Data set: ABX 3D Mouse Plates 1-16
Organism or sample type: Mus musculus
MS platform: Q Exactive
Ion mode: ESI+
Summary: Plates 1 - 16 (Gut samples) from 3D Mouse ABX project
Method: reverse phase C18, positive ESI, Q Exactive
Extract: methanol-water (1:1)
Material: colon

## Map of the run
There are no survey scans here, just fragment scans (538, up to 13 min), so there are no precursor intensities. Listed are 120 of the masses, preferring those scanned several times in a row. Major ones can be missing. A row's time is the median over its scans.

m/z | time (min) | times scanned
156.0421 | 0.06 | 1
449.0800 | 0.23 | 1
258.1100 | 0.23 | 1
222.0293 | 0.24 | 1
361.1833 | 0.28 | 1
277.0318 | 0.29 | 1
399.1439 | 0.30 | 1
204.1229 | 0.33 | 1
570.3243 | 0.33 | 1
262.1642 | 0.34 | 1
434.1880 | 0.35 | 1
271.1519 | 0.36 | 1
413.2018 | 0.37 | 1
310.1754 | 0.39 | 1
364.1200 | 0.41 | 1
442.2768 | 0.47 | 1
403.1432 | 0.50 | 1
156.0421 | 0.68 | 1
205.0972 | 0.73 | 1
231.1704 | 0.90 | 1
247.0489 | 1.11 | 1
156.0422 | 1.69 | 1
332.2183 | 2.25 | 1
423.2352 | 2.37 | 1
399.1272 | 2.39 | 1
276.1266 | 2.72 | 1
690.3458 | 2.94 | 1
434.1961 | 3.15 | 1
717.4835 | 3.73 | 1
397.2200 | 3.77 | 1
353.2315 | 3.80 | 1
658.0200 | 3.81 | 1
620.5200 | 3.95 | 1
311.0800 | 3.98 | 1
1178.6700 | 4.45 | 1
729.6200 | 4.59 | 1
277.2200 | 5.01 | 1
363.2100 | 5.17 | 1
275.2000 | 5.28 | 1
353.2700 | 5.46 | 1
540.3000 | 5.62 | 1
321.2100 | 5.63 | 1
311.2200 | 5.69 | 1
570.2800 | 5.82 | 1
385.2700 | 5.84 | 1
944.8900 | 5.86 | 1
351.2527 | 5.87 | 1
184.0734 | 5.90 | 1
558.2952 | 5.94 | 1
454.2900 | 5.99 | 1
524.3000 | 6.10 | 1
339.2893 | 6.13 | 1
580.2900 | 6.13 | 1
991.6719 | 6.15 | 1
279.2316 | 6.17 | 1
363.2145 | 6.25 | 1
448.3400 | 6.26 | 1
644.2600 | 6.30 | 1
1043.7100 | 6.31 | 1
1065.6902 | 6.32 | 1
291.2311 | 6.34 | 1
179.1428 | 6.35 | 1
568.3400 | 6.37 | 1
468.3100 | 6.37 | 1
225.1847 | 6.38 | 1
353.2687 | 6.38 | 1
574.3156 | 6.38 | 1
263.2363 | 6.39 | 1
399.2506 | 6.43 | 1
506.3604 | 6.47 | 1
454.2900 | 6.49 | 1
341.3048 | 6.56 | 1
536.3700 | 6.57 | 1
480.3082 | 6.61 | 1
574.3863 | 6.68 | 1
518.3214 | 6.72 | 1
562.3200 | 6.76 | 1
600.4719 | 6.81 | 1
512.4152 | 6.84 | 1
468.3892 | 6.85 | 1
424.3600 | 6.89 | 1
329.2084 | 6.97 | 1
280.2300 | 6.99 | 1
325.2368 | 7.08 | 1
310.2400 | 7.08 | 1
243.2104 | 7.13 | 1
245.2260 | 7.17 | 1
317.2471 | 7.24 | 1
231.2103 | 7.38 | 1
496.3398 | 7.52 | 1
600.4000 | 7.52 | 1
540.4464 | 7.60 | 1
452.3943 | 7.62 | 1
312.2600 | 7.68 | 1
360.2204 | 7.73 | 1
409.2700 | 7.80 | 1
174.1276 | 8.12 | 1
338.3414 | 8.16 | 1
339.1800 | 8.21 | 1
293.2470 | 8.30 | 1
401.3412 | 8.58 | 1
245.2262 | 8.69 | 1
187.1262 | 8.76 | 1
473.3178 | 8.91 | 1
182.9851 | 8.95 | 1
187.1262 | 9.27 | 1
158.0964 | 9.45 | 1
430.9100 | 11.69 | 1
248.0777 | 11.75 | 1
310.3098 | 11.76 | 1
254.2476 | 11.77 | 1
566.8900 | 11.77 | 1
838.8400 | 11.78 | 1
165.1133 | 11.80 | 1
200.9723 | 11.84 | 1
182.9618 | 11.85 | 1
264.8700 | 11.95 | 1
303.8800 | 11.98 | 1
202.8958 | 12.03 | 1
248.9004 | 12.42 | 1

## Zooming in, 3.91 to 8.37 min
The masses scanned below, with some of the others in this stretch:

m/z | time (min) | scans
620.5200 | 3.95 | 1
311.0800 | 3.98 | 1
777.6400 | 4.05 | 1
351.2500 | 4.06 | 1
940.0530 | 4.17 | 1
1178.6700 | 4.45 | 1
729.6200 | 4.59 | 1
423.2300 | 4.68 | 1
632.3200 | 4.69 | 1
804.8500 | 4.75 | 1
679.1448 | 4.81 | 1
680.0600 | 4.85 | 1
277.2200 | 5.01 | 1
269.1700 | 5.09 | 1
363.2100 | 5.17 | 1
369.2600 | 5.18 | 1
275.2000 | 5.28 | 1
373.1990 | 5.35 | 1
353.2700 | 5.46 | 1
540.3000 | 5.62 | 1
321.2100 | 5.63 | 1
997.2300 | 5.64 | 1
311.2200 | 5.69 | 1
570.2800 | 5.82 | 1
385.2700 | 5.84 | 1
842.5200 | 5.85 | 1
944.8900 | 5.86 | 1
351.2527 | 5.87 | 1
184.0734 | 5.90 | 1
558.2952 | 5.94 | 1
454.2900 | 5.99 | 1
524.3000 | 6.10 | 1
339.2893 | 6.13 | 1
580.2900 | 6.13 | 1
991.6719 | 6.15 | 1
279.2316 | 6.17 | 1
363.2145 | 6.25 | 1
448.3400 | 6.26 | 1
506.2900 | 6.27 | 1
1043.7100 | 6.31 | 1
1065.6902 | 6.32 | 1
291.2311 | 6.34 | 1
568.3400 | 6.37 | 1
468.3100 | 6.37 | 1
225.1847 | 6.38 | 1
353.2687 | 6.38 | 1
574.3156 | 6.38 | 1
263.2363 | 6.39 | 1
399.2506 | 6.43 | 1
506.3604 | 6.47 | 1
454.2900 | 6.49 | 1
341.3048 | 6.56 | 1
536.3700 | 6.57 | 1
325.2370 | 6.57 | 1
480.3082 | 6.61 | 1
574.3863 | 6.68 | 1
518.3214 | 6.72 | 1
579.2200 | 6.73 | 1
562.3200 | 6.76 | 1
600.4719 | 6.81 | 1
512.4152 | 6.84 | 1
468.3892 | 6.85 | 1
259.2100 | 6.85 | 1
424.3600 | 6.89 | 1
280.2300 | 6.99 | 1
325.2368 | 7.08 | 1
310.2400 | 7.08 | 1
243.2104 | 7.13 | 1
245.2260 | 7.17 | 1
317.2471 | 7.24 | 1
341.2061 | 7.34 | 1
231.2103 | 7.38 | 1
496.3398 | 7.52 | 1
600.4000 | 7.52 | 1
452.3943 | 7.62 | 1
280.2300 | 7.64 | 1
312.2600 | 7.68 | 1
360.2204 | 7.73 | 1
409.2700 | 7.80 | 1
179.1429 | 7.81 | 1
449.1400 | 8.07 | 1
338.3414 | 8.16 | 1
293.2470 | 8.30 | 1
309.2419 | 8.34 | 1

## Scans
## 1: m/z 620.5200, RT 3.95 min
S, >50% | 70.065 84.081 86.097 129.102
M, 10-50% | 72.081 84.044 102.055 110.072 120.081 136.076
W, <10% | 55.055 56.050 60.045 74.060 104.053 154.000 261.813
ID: Fragments with one fitting formula: 136.076 C8H10NO+, 129.102 C6H13N2O+, 120.081 C8H10N+, 110.072 C5H8N3+, 102.055 C4H8NO2+, 86.097 C5H12N+, 84.081 C5H10N+, 84.044 C4H6NO+, 72.081 C4H10N+, 70.065 C4H8N+, 60.045 C2H6NO+, 56.050 C3H6N+. Commonly read as 136.076 (tyrosine immonium), 120.081 (phenylalanine immonium), 110.072 (histidine immonium), though other structures fit. Ranked ion formulas (unconfirmed): C33H70N3O7+, score 0.34. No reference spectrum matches.

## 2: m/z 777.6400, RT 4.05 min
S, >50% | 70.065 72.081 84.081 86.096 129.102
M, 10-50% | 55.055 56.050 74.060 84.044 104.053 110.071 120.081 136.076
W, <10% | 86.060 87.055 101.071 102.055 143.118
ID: Fragments with one fitting formula: 143.118 C7H15N2O+, 136.076 C8H10NO+, 129.102 C6H13N2O+, 120.081 C8H10N+, 110.071 C5H8N3+, 102.055 C4H8NO2+, 101.071 C4H9N2O+, 87.055 C3H7N2O+, 86.096 C5H12N+, 86.060 C4H8NO+, 84.081 C5H10N+, 84.044 C4H6NO+, 74.060 C3H8NO+, 72.081 C4H10N+, 70.065 C4H8N+, 56.050 C3H6N+, 55.055 C4H7+. Commonly read as 136.076 (tyrosine immonium), 120.081 (phenylalanine immonium), 86.096 (leucine or isoleucine immonium), though other structures fit. Formula: undetermined. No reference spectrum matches.

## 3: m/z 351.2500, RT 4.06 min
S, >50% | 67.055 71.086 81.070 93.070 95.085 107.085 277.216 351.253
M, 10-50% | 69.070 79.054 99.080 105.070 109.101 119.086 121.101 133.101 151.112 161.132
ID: Tentative composition C21H35O4+.
Peak assignments:
  67.055 C5H7+
  69.070 C5H9+
  71.086 C5H11+
  79.054 C6H7+
  81.070 C6H9+
  93.070 C7H9+
  95.085 C7H11+
  99.080 C6H11O+
  105.070 C8H9+
  107.085 C8H11+
  109.101 C8H13+
  119.086 C9H11+
  121.101 C9H13+
  133.101 C10H13+
  151.112 C10H15O+
  161.132 C12H17+
  277.216 C18H29O2+ loss of C3H6O2
  351.253 precursor

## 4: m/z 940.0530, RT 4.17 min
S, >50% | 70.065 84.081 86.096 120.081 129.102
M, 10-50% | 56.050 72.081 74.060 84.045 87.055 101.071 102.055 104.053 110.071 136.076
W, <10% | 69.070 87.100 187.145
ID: Fragments with one fitting formula: 136.076 C8H10NO+, 129.102 C6H13N2O+, 120.081 C8H10N+, 110.071 C5H8N3+, 102.055 C4H8NO2+, 101.071 C4H9N2O+, 87.055 C3H7N2O+, 86.096 C5H12N+, 84.081 C5H10N+, 84.045 C4H6NO+, 74.060 C3H8NO+, 72.081 C4H10N+, 70.065 C4H8N+, 69.070 C5H9+, 56.050 C3H6N+. Commonly read as 120.081 (phenylalanine immonium), 110.071 (histidine immonium), 86.096 (leucine or isoleucine immonium), though other structures fit. Formula: undetermined. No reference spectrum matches.

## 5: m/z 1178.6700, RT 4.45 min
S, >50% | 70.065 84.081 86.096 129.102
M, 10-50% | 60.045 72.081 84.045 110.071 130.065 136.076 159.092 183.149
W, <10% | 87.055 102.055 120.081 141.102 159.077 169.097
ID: Fragments with one fitting formula: 169.097 C8H13N2O2+, 159.092 C10H11N2+, 159.077 C6H11N2O3+, 141.102 C7H13N2O+, 136.076 C8H10NO+, 130.065 C9H8N+, 129.102 C6H13N2O+, 120.081 C8H10N+, 110.071 C5H8N3+, 102.055 C4H8NO2+, 87.055 C3H7N2O+, 86.096 C5H12N+, 84.081 C5H10N+, 84.045 C4H6NO+, 72.081 C4H10N+, 70.065 C4H8N+, 60.045 C2H6NO+. Commonly read as 159.092 (tryptophan immonium), 136.076 (tyrosine immonium), 110.071 (histidine immonium), though other structures fit. Formula: undetermined. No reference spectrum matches.

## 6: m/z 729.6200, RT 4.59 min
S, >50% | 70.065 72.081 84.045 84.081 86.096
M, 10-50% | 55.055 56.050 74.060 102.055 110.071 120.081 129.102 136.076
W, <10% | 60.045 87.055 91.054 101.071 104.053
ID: Fragments with one fitting formula: 136.076 C8H10NO+, 129.102 C6H13N2O+, 120.081 C8H10N+, 110.071 C5H8N3+, 102.055 C4H8NO2+, 101.071 C4H9N2O+, 91.054 C7H7+, 87.055 C3H7N2O+, 86.096 C5H12N+, 84.081 C5H10N+, 84.045 C4H6NO+, 74.060 C3H8NO+, 72.081 C4H10N+, 70.065 C4H8N+, 60.045 C2H6NO+, 56.050 C3H6N+, 55.055 C4H7+. Commonly read as 136.076 (tyrosine immonium), 120.081 (phenylalanine immonium), 110.071 (histidine immonium), though other structures fit. Formula: undetermined. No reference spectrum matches.

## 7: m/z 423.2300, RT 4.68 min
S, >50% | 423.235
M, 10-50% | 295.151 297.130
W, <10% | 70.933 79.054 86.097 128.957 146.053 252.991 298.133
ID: Ranked ion formulas (unconfirmed): C22H35N2O4S+, score 0.12. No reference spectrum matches.

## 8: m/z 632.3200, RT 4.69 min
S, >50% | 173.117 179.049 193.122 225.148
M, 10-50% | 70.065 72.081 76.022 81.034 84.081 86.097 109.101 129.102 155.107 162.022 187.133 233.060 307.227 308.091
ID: Tentative composition C29H50N3O10S+.
Peak assignments:
  70.065 C4H8N+
  72.081 C4H10N+
  76.022 C2H6NS+
  81.034 C5H5O+
  84.081 C5H10N+
  86.097 C5H12N+
  109.101 C8H13+
  129.102 C6H13N2O+
  155.107 C9H15O2+
  162.022 C5H8NO3S+
  173.117 C9H17O3+
  187.133 C10H19O3+
  193.122 C12H17O2+
  225.148 C13H21O3+
  307.227 C19H31O3+

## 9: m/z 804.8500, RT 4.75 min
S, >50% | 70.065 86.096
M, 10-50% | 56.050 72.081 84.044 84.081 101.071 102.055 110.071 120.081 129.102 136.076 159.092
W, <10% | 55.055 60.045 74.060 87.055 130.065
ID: Fragments with one fitting formula: 159.092 C10H11N2+, 136.076 C8H10NO+, 130.065 C9H8N+, 129.102 C6H13N2O+, 120.081 C8H10N+, 110.071 C5H8N3+, 102.055 C4H8NO2+, 101.071 C4H9N2O+, 87.055 C3H7N2O+, 86.096 C5H12N+, 84.081 C5H10N+, 84.044 C4H6NO+, 74.060 C3H8NO+, 72.081 C4H10N+, 70.065 C4H8N+, 60.045 C2H6NO+, 56.050 C3H6N+, 55.055 C4H7+. Commonly read as 136.076 (tyrosine immonium), 120.081 (phenylalanine immonium), 110.071 (histidine immonium), though other structures fit. Formula: undetermined. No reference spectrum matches.

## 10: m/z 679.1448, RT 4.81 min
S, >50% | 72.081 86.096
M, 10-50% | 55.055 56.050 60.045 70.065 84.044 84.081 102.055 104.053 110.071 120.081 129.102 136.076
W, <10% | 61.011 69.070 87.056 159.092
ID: Fragments with one fitting formula: 159.092 C10H11N2+, 136.076 C8H10NO+, 129.102 C6H13N2O+, 120.081 C8H10N+, 110.071 C5H8N3+, 102.055 C4H8NO2+, 87.056 C3H7N2O+, 86.096 C5H12N+, 84.081 C5H10N+, 84.044 C4H6NO+, 72.081 C4H10N+, 70.065 C4H8N+, 69.070 C5H9+, 60.045 C2H6NO+, 56.050 C3H6N+, 55.055 C4H7+. Commonly read as 136.076 (tyrosine immonium), 120.081 (phenylalanine immonium), 110.071 (histidine immonium), though other structures fit. Formula: undetermined. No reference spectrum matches.

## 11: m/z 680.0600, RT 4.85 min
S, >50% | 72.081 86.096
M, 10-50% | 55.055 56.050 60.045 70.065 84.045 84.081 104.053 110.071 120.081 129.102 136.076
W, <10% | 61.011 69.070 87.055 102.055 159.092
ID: Fragments with one fitting formula: 159.092 C10H11N2+, 136.076 C8H10NO+, 129.102 C6H13N2O+, 120.081 C8H10N+, 110.071 C5H8N3+, 102.055 C4H8NO2+, 87.055 C3H7N2O+, 86.096 C5H12N+, 84.081 C5H10N+, 84.045 C4H6NO+, 72.081 C4H10N+, 70.065 C4H8N+, 69.070 C5H9+, 60.045 C2H6NO+, 56.050 C3H6N+, 55.055 C4H7+. Commonly read as 136.076 (tyrosine immonium), 120.081 (phenylalanine immonium), 110.071 (histidine immonium), though other structures fit. Formula: undetermined. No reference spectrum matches.

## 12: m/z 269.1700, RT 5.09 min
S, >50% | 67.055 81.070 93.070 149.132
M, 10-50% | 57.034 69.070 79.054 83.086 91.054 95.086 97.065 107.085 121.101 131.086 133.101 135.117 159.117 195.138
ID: Fragments with one fitting formula: 149.132 C11H17+, 135.117 C10H15+, 133.101 C10H13+, 121.101 C9H13+, 107.085 C8H11+, 97.065 C6H9O+, 95.086 C7H11+, 93.070 C7H9+, 91.054 C7H7+, 83.086 C6H11+, 81.070 C6H9+, 79.054 C6H7+, 69.070 C5H9+, 67.055 C5H7+, 57.034 C3H5O+. Commonly read as 91.054 (benzyl or tropylium), though other structures fit. Formula: undetermined. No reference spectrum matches.

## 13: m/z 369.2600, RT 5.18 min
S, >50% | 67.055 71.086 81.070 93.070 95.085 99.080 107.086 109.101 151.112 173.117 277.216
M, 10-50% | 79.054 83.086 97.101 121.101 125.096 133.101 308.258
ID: Fragments with one fitting formula: 173.117 C9H17O3+, 151.112 C10H15O+, 133.101 C10H13+, 125.096 C8H13O+, 121.101 C9H13+, 109.101 C8H13+, 107.086 C8H11+, 99.080 C6H11O+, 97.101 C7H13+, 95.085 C7H11+, 93.070 C7H9+, 83.086 C6H11+, 81.070 C6H9+, 79.054 C6H7+, 71.086 C5H11+, 67.055 C5H7+. Formula: undetermined. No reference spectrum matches.

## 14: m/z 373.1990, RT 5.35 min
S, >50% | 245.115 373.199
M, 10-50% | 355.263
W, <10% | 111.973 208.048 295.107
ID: Tentative composition C20H30NaO5+.
Peak assignments:
  245.115 C13H18NaO3+
  373.199 precursor

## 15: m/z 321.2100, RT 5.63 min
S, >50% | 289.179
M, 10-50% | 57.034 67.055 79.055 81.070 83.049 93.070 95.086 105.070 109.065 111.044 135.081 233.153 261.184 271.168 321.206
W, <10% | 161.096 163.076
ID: Fragments with one fitting formula: 111.044 C6H7O2+, 109.065 C7H9O+, 105.070 C8H9+, 95.086 C7H11+, 93.070 C7H9+, 83.049 C5H7O+, 81.070 C6H9+, 79.055 C6H7+, 67.055 C5H7+, 57.034 C3H5O+. Formula: undetermined. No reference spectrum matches.

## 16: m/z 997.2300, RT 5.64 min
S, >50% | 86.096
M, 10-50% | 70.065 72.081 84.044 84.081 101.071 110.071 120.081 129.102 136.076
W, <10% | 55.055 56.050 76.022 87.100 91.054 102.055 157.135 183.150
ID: Fragments with one fitting formula: 136.076 C8H10NO+, 129.102 C6H13N2O+, 120.081 C8H10N+, 110.071 C5H8N3+, 101.071 C4H9N2O+, 91.054 C7H7+, 86.096 C5H12N+, 84.081 C5H10N+, 84.044 C4H6NO+, 72.081 C4H10N+, 70.065 C4H8N+, 55.055 C4H7+. Commonly read as 136.076 (tyrosine immonium), 120.081 (phenylalanine immonium), 110.071 (histidine immonium), though other structures fit. Formula: undetermined. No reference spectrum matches.

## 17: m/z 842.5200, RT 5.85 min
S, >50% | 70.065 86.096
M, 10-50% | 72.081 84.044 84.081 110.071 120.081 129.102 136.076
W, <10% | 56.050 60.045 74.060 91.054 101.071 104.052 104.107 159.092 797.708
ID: Fragments with one fitting formula: 159.092 C10H11N2+, 136.076 C8H10NO+, 129.102 C6H13N2O+, 120.081 C8H10N+, 110.071 C5H8N3+, 104.107 C5H14NO+, 101.071 C4H9N2O+, 91.054 C7H7+, 86.096 C5H12N+, 84.081 C5H10N+, 84.044 C4H6NO+, 74.060 C3H8NO+, 72.081 C4H10N+, 70.065 C4H8N+, 60.045 C2H6NO+, 56.050 C3H6N+. Commonly read as 136.076 (tyrosine immonium), 120.081 (phenylalanine immonium), 110.071 (histidine immonium), though other structures fit. Formula: undetermined. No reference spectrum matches.

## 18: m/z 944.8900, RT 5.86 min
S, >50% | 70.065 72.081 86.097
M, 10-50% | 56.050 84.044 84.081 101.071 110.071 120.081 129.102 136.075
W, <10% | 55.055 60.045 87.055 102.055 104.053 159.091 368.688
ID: Fragments with one fitting formula: 159.091 C10H11N2+, 136.075 C8H10NO+, 129.102 C6H13N2O+, 120.081 C8H10N+, 110.071 C5H8N3+, 102.055 C4H8NO2+, 101.071 C4H9N2O+, 87.055 C3H7N2O+, 86.097 C5H12N+, 84.081 C5H10N+, 84.044 C4H6NO+, 72.081 C4H10N+, 70.065 C4H8N+, 60.045 C2H6NO+, 56.050 C3H6N+, 55.055 C4H7+. Commonly read as 136.075 (tyrosine immonium), 120.081 (phenylalanine immonium), 110.071 (histidine immonium), though other structures fit. Formula: undetermined. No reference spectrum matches.

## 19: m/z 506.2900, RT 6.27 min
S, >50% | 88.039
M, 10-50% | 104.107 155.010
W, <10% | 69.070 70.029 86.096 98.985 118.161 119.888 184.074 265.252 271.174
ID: Tentatively the lipid LPS O-18:3 (C24H44NO8P, [M+H]+).
Peak assignments:
  86.096 C5H12N+
  88.039 C3H6NO2+
  104.107 C5H14NO+
  155.010 C3H8O5P+
  265.252 C18H33O+

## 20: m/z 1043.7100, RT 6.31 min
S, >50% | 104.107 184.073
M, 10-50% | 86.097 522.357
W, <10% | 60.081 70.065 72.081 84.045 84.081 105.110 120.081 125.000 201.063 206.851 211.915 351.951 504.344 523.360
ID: Fragments with one fitting formula: 104.107 C5H14NO+, 86.097 C5H12N+, 84.081 C5H10N+, 70.065 C4H8N+. Commonly read as 104.107 (choline), though other structures fit. Formula: undetermined. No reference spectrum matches.

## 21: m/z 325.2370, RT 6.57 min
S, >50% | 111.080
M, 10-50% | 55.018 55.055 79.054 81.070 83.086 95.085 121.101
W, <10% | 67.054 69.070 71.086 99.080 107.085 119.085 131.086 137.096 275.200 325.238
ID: Tentatively the lipid FA 18:3;O2 methyl ester (C19H32O4, [M+H]+).
Peak assignments:
  55.018 C3H3O+
  55.055 C4H7+
  67.054 C5H7+
  69.070 C5H9+
  71.086 C5H11+
  79.054 C6H7+
  81.070 C6H9+
  83.086 C6H11+
  95.085 C7H11+
  99.080 C6H11O+
  107.085 C8H11+
  111.080 C7H11O+
  119.085 C9H11+
  121.101 C9H13+
  131.086 C10H11+
  137.096 C9H13O+
  275.200 C18H27O2+
  325.238 precursor

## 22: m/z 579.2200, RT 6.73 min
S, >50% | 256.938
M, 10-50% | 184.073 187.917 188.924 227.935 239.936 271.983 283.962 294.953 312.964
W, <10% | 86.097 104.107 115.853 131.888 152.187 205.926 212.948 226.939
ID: Fragments with one fitting formula: 104.107 C5H14NO+, 86.097 C5H12N+. Formula: undetermined. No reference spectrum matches.

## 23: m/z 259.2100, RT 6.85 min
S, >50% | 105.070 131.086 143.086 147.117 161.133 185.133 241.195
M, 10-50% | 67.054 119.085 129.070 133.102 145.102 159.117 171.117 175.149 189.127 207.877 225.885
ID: Formula: undetermined. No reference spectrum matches.

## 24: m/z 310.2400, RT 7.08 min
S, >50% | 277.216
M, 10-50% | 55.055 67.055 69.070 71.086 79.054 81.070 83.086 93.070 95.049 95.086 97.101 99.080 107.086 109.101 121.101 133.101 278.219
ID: Fragments with one fitting formula: 109.101 C8H13+, 107.086 C8H11+, 99.080 C6H11O+, 97.101 C7H13+, 95.086 C7H11+, 95.049 C6H7O+, 93.070 C7H9+, 83.086 C6H11+, 81.070 C6H9+, 79.054 C6H7+, 71.086 C5H11+, 69.070 C5H9+, 67.055 C5H7+, 55.055 C4H7+. Formula: undetermined. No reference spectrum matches.

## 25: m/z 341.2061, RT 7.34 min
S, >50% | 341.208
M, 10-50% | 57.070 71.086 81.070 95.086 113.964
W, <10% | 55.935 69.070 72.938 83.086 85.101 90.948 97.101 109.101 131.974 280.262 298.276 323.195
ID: Precursor loses H2O to 323.195. Fragments with one fitting formula: 109.101 C8H13+, 97.101 C7H13+, 95.086 C7H11+, 85.101 C6H13+, 83.086 C6H11+, 81.070 C6H9+, 71.086 C5H11+, 69.070 C5H9+, 57.070 C4H9+. Formula: undetermined. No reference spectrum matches.

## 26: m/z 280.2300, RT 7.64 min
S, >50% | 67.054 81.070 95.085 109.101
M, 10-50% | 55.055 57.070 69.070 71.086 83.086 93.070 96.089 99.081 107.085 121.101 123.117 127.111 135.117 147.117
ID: Fragments with one fitting formula: 71.086 C5H11+, 69.070 C5H9+, 67.054 C5H7+, 57.070 C4H9+, 55.055 C4H7+. Formula: undetermined. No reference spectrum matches.

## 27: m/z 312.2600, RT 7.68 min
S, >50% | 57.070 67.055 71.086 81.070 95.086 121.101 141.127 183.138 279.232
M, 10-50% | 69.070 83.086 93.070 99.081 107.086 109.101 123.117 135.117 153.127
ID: Fragments with one fitting formula: 109.101 C8H13+, 107.086 C8H11+, 99.081 C6H11O+, 95.086 C7H11+, 93.070 C7H9+, 83.086 C6H11+, 81.070 C6H9+, 71.086 C5H11+, 69.070 C5H9+, 67.055 C5H7+, 57.070 C4H9+. Formula: undetermined. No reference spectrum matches.

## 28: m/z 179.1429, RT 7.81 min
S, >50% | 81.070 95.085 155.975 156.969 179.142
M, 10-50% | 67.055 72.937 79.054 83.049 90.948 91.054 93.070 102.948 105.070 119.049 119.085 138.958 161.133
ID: Composition C12H19O+; not identified further.
Peak assignments:
  67.055 C5H7+
  79.054 C6H7+
  81.070 C6H9+ loss of C6H10O
  83.049 C5H7O+ loss of C7H12
  91.054 C7H7+ loss of C5H12O
  93.070 C7H9+ loss of C5H10O
  95.085 C7H11+ loss of C5H8O
  105.070 C8H9+ loss of C4H10O
  119.085 C9H11+ loss of C3H8O
  161.133 C12H17+ loss of H2O
  179.142 precursor

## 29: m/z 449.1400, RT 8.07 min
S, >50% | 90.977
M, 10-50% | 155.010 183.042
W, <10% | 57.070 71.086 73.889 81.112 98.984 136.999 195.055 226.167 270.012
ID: Fragments with one fitting formula: 71.086 C5H11+, 57.070 C4H9+. Formula: undetermined. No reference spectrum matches.

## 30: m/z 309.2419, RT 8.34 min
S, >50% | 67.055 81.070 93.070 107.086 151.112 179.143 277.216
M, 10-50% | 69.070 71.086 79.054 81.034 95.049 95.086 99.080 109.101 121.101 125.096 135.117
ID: Probably FA 18:3;O methyl ester, C19H32O3, as [M+H]+.
Peak assignments:
  67.055 C5H7+
  69.070 C5H9+
  71.086 C5H11+
  79.054 C6H7+
  81.034 C5H5O+
  81.070 C6H9+
  93.070 C7H9+
  95.049 C6H7O+
  95.086 C7H11+
  99.080 C6H11O+
  107.086 C8H11+
  109.101 C8H13+
  121.101 C9H13+
  125.096 C8H13O+
  135.117 C10H15+
  151.112 C10H15O+
  179.143 C12H19O+
  277.216 C18H29O2+ loss of CH4O

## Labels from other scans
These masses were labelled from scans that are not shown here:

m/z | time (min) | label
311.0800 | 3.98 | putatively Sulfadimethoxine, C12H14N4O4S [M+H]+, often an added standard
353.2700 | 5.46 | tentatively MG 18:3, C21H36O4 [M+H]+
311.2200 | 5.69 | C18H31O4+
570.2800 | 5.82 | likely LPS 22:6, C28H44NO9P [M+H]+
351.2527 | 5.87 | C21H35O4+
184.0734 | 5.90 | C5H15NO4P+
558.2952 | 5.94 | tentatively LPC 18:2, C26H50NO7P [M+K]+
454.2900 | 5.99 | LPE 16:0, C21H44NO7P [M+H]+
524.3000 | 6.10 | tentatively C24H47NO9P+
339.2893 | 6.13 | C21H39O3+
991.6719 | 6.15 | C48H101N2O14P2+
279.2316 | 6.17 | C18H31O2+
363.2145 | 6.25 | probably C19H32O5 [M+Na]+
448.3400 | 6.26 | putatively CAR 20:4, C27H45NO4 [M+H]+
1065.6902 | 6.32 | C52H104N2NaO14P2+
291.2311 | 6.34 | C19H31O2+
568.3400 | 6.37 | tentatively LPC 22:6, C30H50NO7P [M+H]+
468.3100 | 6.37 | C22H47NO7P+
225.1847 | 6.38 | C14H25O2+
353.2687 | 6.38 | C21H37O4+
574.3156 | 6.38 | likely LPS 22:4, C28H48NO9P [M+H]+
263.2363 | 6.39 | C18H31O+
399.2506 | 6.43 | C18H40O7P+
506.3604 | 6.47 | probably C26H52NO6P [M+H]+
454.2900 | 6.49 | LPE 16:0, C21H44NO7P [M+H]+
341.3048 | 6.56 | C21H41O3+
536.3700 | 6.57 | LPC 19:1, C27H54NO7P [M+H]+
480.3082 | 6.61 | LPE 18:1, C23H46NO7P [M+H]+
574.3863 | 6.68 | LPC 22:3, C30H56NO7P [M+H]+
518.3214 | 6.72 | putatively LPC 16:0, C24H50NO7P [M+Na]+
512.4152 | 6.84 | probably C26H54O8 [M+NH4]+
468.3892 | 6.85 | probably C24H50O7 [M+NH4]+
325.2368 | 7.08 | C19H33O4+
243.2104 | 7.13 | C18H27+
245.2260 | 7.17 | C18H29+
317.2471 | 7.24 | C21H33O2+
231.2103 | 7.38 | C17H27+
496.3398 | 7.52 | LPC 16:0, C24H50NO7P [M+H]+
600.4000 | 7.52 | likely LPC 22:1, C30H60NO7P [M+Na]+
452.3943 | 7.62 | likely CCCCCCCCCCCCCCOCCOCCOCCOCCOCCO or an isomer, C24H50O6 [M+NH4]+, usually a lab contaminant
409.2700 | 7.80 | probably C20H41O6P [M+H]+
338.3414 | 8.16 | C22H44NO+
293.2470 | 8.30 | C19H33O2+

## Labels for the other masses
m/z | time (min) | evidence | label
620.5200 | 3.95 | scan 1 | no label
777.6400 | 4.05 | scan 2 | no label
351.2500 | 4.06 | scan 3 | tentatively C21H35O4+
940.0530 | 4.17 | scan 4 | no label
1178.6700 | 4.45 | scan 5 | no label
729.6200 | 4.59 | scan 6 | no label
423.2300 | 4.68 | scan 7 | no label
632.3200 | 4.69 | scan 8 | tentatively C29H50N3O10S+
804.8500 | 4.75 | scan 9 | no label
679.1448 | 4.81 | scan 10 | no label
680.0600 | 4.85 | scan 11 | no label
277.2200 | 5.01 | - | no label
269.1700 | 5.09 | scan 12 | no label
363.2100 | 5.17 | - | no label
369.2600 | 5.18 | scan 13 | no label
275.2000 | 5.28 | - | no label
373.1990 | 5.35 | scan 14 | tentatively C20H30NaO5+
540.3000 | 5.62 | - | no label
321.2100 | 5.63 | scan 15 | no label
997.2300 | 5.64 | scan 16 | no label
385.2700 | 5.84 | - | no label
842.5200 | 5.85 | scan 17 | no label
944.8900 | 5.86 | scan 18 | no label
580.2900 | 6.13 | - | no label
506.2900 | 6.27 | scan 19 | tentatively LPS O-18:3, C24H44NO8P [M+H]+
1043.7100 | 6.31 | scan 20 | no label
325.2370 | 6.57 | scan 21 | tentatively FA 18:3;O2 methyl ester, C19H32O4 [M+H]+
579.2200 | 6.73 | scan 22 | no label
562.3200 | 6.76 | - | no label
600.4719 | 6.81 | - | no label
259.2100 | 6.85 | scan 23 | no label
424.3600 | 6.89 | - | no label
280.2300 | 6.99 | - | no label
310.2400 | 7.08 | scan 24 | no label
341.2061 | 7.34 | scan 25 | no label
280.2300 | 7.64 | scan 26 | no label
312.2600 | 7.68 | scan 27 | no label
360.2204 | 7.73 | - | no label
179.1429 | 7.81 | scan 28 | C12H19O+
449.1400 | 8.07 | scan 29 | no label
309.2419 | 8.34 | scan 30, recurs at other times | likely FA 18:3;O methyl ester, C19H32O3 [M+H]+ (perhaps background, or a peak's tail)